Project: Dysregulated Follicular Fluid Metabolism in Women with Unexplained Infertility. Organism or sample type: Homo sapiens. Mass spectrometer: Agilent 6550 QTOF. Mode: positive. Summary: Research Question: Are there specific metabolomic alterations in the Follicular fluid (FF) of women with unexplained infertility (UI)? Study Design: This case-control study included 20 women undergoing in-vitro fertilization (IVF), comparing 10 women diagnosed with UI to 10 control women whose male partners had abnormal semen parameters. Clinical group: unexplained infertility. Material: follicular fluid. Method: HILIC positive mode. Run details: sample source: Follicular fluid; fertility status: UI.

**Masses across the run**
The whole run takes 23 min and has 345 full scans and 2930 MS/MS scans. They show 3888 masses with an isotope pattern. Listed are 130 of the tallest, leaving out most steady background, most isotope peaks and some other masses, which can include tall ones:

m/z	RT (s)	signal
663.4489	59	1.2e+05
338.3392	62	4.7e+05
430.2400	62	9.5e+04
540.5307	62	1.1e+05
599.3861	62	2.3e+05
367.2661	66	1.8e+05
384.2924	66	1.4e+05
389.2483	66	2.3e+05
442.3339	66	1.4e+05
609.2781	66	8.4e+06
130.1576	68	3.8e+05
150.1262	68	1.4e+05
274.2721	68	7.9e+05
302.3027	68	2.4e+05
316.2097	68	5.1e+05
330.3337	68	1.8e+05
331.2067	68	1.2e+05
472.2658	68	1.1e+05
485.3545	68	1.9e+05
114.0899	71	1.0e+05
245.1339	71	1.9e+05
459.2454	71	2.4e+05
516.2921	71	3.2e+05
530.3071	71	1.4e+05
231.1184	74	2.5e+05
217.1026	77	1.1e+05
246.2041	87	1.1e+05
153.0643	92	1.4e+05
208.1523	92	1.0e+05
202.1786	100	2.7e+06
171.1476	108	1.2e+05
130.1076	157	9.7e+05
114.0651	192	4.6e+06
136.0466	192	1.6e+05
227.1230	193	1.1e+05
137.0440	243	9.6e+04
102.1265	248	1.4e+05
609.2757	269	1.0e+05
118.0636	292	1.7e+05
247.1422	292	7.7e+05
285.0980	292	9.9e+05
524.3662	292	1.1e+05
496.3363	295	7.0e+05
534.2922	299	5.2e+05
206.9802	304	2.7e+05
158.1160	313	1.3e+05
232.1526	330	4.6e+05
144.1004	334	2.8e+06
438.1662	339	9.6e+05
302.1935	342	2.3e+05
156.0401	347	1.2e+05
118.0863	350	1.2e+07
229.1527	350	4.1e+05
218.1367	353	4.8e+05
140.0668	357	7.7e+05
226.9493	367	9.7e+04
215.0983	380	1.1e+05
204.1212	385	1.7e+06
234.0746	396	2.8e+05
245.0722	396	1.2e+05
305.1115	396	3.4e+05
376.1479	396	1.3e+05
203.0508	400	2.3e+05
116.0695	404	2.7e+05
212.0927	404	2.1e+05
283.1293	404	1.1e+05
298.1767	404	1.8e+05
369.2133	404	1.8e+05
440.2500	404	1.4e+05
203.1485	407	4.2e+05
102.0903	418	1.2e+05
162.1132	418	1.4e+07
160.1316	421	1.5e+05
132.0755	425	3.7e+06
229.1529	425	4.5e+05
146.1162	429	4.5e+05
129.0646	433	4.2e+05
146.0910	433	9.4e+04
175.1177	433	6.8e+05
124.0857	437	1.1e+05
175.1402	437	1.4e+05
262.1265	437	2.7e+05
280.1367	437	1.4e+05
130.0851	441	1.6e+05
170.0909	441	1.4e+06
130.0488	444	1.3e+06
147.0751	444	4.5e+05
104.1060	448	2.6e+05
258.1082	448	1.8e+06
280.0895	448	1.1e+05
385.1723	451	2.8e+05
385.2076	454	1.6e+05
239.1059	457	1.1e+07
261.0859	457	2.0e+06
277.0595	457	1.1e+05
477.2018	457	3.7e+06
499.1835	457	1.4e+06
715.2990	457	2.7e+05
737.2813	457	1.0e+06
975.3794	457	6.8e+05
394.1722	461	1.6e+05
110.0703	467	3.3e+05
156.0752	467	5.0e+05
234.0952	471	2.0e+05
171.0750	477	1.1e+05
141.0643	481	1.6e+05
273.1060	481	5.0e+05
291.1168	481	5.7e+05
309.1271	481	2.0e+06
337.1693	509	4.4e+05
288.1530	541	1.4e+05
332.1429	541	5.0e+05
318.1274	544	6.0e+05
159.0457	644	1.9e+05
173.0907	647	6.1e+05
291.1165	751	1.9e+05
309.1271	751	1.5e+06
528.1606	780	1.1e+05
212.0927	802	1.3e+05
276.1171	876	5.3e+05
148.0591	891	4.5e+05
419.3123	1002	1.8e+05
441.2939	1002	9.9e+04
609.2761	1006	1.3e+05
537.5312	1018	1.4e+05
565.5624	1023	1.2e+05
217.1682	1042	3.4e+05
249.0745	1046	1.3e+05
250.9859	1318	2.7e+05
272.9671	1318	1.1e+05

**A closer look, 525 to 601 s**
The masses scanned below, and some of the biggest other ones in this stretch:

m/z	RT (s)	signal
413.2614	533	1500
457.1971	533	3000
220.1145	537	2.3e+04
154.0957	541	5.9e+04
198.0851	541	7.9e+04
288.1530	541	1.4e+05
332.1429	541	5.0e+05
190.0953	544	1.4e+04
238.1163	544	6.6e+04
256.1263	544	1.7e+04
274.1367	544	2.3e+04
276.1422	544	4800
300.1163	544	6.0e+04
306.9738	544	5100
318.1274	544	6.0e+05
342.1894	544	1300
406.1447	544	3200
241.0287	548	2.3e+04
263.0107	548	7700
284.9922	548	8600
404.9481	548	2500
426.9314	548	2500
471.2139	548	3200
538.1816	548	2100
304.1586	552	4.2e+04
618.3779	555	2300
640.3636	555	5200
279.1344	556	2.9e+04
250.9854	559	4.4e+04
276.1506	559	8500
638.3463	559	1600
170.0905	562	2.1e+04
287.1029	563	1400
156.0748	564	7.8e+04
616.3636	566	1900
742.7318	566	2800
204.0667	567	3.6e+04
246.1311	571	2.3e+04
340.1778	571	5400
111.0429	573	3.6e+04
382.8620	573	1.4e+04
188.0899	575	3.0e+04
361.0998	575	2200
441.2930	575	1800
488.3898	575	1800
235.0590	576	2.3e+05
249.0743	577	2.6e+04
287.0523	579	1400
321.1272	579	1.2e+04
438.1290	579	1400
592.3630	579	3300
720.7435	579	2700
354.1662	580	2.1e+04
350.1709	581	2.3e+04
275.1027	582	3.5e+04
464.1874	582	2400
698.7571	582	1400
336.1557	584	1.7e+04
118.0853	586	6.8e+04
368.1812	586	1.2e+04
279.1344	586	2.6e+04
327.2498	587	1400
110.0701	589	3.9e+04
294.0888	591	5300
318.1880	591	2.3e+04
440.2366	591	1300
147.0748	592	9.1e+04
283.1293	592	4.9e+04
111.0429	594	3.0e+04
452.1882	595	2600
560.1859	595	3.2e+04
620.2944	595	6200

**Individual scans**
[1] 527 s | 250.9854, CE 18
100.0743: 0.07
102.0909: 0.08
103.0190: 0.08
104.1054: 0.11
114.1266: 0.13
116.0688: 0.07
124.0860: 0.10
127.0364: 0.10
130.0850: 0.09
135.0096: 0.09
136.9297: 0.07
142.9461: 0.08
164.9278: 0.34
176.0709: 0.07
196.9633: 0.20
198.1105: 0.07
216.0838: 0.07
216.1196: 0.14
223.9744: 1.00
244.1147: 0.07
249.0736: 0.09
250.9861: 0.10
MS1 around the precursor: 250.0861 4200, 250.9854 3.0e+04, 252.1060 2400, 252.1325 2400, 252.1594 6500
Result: Precursor loses HCN to 223.9744. No formula scored well. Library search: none.

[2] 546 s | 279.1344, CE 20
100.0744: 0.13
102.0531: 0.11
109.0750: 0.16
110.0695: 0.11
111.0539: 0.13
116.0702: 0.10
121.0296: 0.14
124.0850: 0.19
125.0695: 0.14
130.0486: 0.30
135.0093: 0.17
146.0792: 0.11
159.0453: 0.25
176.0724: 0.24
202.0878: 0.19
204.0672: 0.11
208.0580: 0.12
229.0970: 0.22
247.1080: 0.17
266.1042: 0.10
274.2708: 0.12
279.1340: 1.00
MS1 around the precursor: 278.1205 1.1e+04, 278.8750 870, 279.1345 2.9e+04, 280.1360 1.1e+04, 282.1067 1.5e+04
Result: Precursor loses CH4O to 247.1080. Low-mass fragments fit 130.0486 C5H8NO3+, 124.0850 C6H10N3+, 111.0539 C5H7N2O+, 110.0695 C5H8N3+, 109.0750 C6H9N2+. No formula scored well. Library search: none.

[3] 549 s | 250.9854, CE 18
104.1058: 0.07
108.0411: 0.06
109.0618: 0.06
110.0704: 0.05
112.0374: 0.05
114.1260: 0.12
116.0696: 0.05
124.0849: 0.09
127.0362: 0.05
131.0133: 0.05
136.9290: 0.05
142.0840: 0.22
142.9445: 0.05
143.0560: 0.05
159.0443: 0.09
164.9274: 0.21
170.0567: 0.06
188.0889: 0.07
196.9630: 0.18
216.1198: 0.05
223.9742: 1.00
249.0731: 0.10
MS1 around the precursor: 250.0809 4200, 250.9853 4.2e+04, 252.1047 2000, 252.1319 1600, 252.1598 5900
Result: Precursor loses HCN to 223.9742. No formula scored well. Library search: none.

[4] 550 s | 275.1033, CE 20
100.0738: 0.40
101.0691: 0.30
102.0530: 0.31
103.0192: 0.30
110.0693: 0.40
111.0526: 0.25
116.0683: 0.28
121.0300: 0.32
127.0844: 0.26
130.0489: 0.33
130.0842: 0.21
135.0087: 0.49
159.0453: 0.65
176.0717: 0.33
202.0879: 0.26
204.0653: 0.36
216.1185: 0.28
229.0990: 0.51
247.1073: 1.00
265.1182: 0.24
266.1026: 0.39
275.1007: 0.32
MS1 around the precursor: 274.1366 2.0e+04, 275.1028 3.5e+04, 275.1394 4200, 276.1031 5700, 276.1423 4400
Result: Precursor loses CO to 247.1073, CH2O2 to 229.0990. Low-mass fragments fit 130.0489 C5H8NO3+. No formula scored well. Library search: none.

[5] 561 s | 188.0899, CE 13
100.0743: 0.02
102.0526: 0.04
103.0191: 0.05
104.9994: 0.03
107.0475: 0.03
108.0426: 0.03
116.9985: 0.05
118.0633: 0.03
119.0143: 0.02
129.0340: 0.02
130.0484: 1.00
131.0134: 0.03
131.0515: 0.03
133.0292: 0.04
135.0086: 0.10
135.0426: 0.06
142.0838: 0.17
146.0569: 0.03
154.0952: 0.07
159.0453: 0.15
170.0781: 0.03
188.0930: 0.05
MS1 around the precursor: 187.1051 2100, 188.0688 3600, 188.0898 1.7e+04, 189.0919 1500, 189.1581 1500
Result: Precursor loses CH2O2 to 142.0838. Fragments: 135.0426 C8H7O2+, 130.0484 C5H8NO3+. Likely formula C8H13NO4 ([M+H]+, ion C8H14NO4+). Confidence 0.76.

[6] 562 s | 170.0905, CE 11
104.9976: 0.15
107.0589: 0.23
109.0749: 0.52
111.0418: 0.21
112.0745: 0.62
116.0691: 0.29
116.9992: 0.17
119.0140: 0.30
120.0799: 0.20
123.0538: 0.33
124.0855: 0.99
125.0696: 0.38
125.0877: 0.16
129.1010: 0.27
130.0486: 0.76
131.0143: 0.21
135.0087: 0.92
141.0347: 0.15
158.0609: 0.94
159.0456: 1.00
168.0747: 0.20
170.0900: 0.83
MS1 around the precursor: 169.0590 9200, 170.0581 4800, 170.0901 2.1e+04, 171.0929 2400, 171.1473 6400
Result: Precursor loses CH3NO to 125.0696, CH2O2 to 124.0855. Tentative composition C7H12N3O2+. A better scan would help confirm this. Some main peaks are unassigned, so the spectrum may be mixed.

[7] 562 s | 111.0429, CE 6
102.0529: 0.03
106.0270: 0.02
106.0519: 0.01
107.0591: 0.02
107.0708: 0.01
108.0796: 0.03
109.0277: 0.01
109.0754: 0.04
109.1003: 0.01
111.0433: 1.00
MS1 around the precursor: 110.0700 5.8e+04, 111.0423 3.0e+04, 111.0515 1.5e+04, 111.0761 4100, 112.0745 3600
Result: Low-mass fragments fit 109.0277 C6H5O2+. No formula scored well. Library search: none.

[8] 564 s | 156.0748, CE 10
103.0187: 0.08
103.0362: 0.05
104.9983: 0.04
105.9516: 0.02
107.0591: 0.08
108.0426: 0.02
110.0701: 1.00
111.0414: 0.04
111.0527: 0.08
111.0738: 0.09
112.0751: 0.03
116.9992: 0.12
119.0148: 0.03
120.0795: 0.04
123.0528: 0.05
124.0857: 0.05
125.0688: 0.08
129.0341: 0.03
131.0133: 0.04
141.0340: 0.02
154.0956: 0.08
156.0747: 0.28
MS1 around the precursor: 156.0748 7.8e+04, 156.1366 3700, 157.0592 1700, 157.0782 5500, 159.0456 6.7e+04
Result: Precursor loses CH2O2 to 110.0701. Likely histidine, NC(Cc1c[nH]cn1)C(=O)O (C6H9N3O2, [M+H]+). Confidence 0.88. Class: Carboxylic acids and derivatives.
Structure candidates for C6H9N3O2 [M+H]+, most likely first:
  histidine, NC(Cc1c[nH]cn1)C(=O)O, p=88%
  not listed, p=12%

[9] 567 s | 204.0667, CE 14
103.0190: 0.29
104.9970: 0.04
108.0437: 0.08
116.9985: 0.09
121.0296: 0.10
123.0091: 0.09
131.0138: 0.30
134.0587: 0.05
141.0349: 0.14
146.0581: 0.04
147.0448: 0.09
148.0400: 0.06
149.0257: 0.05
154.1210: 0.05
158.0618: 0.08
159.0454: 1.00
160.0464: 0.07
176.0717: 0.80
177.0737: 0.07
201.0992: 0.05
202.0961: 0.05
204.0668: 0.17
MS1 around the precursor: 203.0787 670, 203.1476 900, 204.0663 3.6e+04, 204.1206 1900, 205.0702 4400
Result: Precursor loses CO to 176.0717, CH3NO to 159.0454. Low-mass fragments fit 108.0437 C6H6NO+. Candidate ion formulas, none certain: C8H14NO3S+, score 0.45. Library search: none.

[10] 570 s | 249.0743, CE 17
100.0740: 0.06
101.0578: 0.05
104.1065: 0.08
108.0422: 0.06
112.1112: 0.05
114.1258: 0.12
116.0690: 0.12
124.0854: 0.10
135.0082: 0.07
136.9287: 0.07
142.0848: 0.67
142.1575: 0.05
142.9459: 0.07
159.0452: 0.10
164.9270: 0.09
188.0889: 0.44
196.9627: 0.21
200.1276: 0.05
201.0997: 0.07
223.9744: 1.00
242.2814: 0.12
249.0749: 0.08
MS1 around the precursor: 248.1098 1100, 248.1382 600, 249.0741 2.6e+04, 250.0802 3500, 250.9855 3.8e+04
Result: Low-mass fragments fit 124.0854 C6H10N3+, 116.0690 C5H10NO2+, 104.1065 C5H14NO+. No formula scored well. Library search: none.

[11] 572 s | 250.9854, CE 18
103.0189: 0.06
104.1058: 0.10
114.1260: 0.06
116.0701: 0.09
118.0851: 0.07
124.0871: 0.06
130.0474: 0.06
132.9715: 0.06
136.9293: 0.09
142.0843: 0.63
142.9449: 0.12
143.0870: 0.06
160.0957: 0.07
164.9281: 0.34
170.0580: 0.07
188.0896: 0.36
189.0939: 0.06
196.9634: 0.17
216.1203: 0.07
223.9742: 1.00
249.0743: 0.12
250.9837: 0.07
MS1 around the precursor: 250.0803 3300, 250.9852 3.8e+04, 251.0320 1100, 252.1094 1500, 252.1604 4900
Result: Precursor loses HCN to 223.9742. No formula scored well. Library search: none.

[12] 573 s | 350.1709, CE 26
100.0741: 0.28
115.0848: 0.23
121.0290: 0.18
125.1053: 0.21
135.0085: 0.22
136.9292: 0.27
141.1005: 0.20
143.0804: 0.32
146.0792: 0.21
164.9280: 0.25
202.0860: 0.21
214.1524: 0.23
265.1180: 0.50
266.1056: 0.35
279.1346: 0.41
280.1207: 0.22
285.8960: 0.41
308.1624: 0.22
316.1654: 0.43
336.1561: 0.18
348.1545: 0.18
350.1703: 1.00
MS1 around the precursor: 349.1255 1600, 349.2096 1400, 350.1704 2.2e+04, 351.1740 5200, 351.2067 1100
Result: Low-mass fragments fit 146.0792 C6H12NO3+, 143.0804 C6H11N2O2+, 115.0848 C5H11N2O+. No formula scored well. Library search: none.

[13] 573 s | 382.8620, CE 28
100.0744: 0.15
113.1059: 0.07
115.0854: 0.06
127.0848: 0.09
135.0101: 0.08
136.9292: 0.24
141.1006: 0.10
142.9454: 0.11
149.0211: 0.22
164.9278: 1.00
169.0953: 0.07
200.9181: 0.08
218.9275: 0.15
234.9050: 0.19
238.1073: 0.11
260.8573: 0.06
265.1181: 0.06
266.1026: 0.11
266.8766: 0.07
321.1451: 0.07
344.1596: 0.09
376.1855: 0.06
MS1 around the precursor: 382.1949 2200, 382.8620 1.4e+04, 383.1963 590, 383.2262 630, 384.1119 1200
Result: Low-mass fragments fit 115.0854 C5H11N2O+, 113.1059 C6H13N2+. No formula scored well. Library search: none.

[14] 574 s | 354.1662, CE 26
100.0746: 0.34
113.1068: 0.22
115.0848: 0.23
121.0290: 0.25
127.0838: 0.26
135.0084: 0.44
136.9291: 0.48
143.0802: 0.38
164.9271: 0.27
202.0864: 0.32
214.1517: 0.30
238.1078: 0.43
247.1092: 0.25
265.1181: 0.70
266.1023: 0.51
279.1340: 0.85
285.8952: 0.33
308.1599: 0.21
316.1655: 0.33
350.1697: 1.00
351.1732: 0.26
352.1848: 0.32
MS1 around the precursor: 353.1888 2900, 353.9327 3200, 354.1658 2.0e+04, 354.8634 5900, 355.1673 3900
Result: Precursor loses CH2O2 to 308.1599, C2H5NO2 to 279.1340. Low-mass fragments fit 143.0802 C6H11N2O2+, 115.0848 C5H11N2O+, 113.1068 C6H13N2+. No formula scored well. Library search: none.

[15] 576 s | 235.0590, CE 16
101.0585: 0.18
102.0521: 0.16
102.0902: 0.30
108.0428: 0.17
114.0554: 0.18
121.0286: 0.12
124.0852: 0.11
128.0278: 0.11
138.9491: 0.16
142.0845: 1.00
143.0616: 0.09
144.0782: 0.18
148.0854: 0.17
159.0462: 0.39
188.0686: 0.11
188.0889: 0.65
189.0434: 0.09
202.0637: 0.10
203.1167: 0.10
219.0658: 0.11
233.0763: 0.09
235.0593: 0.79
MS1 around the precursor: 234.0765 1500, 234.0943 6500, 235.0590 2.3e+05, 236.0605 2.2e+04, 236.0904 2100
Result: Low-mass fragments fit 124.0852 C6H10N3+. No formula scored well. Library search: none.

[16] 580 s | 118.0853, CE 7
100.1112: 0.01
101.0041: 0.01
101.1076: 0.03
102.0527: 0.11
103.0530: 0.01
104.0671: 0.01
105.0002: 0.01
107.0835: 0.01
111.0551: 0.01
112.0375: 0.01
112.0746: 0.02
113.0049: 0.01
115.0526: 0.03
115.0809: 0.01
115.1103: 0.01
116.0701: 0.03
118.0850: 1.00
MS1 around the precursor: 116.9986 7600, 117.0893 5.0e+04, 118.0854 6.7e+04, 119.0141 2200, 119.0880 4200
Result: Composition C5H12NO2+; not identified further. A better scan would help confirm this.

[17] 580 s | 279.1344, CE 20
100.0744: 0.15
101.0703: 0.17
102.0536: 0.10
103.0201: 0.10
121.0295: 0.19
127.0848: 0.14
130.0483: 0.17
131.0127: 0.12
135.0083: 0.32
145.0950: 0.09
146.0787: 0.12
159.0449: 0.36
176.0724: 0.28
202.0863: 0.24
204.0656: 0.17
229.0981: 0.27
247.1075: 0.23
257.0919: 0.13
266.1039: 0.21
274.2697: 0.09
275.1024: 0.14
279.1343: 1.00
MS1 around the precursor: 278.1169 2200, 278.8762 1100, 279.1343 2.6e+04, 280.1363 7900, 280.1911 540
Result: Precursor loses CH4O to 247.1075. Low-mass fragments fit 145.0950 C6H13N2O2+, 130.0483 C5H8NO3+, 102.0536 C4H8NO2+, 101.0703 C4H9N2O+. No formula scored well. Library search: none.

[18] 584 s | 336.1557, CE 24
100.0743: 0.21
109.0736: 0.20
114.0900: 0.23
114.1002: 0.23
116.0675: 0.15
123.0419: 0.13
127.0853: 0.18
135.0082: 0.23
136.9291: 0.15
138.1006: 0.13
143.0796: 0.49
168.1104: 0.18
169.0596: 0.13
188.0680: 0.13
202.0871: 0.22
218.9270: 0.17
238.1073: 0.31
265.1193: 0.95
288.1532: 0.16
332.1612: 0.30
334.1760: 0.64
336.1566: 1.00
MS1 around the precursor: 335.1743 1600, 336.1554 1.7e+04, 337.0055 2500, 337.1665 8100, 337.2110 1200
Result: Precursor loses CH4S to 288.1532. Low-mass fragments fit 143.0796 C6H11N2O2+, 138.1006 C7H12N3+. No formula scored well. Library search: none.

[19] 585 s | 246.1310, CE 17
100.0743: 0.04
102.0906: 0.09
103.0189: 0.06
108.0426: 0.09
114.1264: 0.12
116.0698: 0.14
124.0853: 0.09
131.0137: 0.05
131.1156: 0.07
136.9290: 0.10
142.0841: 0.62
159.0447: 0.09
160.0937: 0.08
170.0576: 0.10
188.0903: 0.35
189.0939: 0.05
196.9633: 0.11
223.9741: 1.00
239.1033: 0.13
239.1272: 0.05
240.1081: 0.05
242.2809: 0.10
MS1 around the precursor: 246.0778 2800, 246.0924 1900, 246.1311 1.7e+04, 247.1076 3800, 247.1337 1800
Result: Low-mass fragments fit 124.0853 C6H10N3+, 116.0698 C5H10NO2+, 114.1264 C7H16N+. No formula scored well. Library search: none.

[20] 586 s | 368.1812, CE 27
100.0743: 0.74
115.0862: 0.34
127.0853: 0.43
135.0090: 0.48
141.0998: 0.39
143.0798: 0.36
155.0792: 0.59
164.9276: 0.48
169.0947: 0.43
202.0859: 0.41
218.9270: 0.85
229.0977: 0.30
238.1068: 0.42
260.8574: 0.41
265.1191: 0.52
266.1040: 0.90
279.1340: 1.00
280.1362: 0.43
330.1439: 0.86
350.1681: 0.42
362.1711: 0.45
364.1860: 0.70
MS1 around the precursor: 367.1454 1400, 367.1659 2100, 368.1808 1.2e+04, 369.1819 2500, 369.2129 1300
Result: Low-mass fragments fit 143.0798 C6H11N2O2+, 115.0862 C5H11N2O+. No formula scored well. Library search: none.

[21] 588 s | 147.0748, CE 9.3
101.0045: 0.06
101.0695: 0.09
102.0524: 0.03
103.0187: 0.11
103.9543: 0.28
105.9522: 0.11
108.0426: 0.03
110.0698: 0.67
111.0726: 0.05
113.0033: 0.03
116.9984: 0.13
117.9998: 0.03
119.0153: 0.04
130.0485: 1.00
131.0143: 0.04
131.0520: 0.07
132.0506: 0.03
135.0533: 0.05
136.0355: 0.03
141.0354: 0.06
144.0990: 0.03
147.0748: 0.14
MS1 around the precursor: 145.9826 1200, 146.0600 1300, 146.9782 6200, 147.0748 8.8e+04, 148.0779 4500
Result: Precursor loses NH3 to 130.0485. Tentative composition C5H11N2O3+. Another ion of the same compound would help confirm this.

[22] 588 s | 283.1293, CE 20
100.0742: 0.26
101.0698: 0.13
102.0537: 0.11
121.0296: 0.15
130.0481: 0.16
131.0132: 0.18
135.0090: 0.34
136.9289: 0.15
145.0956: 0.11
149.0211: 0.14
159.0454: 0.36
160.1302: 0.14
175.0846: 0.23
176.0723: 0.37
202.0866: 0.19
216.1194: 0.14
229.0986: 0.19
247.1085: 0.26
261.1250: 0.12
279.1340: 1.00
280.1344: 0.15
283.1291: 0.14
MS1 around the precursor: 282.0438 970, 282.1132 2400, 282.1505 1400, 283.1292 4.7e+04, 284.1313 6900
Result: Reads as metal adduct ion. Confidence 0.54.

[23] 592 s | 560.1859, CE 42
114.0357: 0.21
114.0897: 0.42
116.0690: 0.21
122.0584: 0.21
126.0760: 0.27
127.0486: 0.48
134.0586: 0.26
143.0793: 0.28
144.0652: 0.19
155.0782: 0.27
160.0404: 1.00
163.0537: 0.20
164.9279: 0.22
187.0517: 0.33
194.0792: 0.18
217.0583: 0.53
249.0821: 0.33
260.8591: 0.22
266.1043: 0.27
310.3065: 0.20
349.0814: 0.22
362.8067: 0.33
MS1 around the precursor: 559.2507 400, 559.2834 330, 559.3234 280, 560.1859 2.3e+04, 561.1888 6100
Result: Low-mass fragments fit 144.0652 C6H10NO3+, 127.0486 C5H7N2O2+, 116.0690 C5H10NO2+. No formula scored well. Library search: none.

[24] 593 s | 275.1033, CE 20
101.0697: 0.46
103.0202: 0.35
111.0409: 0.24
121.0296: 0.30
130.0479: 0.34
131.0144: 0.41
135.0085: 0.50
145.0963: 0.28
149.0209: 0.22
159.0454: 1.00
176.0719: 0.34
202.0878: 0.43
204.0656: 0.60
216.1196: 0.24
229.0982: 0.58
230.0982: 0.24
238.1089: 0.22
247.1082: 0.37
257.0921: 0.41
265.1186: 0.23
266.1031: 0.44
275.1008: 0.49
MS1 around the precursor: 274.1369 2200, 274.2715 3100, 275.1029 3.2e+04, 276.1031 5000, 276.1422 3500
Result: Precursor loses H2O to 257.0921, CO to 247.1082, CH2O2 to 229.0982. Low-mass fragments fit 130.0479 C5H8NO3+, 101.0697 C4H9N2O+. No formula scored well. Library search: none.

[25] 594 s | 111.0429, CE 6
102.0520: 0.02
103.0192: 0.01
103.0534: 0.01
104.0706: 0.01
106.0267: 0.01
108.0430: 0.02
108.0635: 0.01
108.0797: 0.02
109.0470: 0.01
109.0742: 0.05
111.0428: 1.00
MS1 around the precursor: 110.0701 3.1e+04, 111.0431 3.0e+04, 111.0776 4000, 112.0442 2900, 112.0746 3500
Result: Tentative composition C6H7O2+. Possibly formed in the source.

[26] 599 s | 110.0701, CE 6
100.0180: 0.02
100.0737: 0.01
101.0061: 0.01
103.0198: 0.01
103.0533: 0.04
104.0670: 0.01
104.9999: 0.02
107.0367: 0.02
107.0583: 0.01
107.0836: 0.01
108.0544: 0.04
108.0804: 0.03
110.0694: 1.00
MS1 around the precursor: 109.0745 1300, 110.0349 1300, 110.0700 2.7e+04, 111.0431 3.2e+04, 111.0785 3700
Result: Composition C5H8N3+; not identified further. Possibly formed in the source.

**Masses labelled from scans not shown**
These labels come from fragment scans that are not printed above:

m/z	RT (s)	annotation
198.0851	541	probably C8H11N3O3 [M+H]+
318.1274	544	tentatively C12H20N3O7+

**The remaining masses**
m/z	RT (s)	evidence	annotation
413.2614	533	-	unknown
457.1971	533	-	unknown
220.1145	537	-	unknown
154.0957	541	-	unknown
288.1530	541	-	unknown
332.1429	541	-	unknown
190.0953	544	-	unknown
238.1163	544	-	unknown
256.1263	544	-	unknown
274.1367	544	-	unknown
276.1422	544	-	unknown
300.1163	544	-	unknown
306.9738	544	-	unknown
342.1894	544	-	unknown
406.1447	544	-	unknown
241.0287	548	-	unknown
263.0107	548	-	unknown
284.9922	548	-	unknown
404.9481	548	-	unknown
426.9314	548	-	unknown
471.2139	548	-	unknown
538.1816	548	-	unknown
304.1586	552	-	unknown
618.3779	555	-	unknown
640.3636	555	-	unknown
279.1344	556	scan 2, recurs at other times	unknown (perhaps background, or a peak's tail)
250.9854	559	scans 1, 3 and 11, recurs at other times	unknown (perhaps background, or a peak's tail)
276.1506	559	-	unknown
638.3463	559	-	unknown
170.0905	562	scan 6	tentatively C7H12N3O2+ (the spectrum may be mixed)
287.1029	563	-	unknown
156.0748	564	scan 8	likely histidine, C6H9N3O2 [M+H]+
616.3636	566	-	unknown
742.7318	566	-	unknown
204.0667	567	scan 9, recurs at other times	unknown (perhaps background, or a peak's tail)
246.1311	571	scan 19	unknown
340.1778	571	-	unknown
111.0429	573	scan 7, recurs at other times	unknown (perhaps background, or a peak's tail)
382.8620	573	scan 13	unknown
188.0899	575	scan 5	probably C8H13NO4 [M+H]+
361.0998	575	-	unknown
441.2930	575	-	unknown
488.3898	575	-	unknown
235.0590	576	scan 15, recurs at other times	unknown (perhaps background, or a peak's tail)
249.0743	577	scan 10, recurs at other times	unknown (perhaps background, or a peak's tail)
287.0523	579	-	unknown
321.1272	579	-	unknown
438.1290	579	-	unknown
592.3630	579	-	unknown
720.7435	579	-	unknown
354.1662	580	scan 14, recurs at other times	unknown (perhaps background, or a peak's tail)
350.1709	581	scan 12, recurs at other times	unknown (perhaps background, or a peak's tail)
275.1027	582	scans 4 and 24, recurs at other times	unknown (perhaps background, or a peak's tail)
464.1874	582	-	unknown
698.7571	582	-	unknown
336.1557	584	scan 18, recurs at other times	unknown (perhaps background, or a peak's tail)
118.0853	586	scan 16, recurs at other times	probably C5H12NO2+ (perhaps background, or a peak's tail)
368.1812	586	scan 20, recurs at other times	unknown (perhaps background, or a peak's tail)
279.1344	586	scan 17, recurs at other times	unknown (perhaps background, or a peak's tail)
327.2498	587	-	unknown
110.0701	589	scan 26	probably C5H8N3+
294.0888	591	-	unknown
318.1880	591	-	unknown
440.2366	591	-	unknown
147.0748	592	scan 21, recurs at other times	tentatively C5H11N2O3+ (perhaps background, or a peak's tail)
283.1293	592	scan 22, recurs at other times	probably a metal adduct ion (perhaps background, or a peak's tail)
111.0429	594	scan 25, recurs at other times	tentatively C6H7O2+ (perhaps background, or a peak's tail)
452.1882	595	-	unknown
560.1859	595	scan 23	unknown
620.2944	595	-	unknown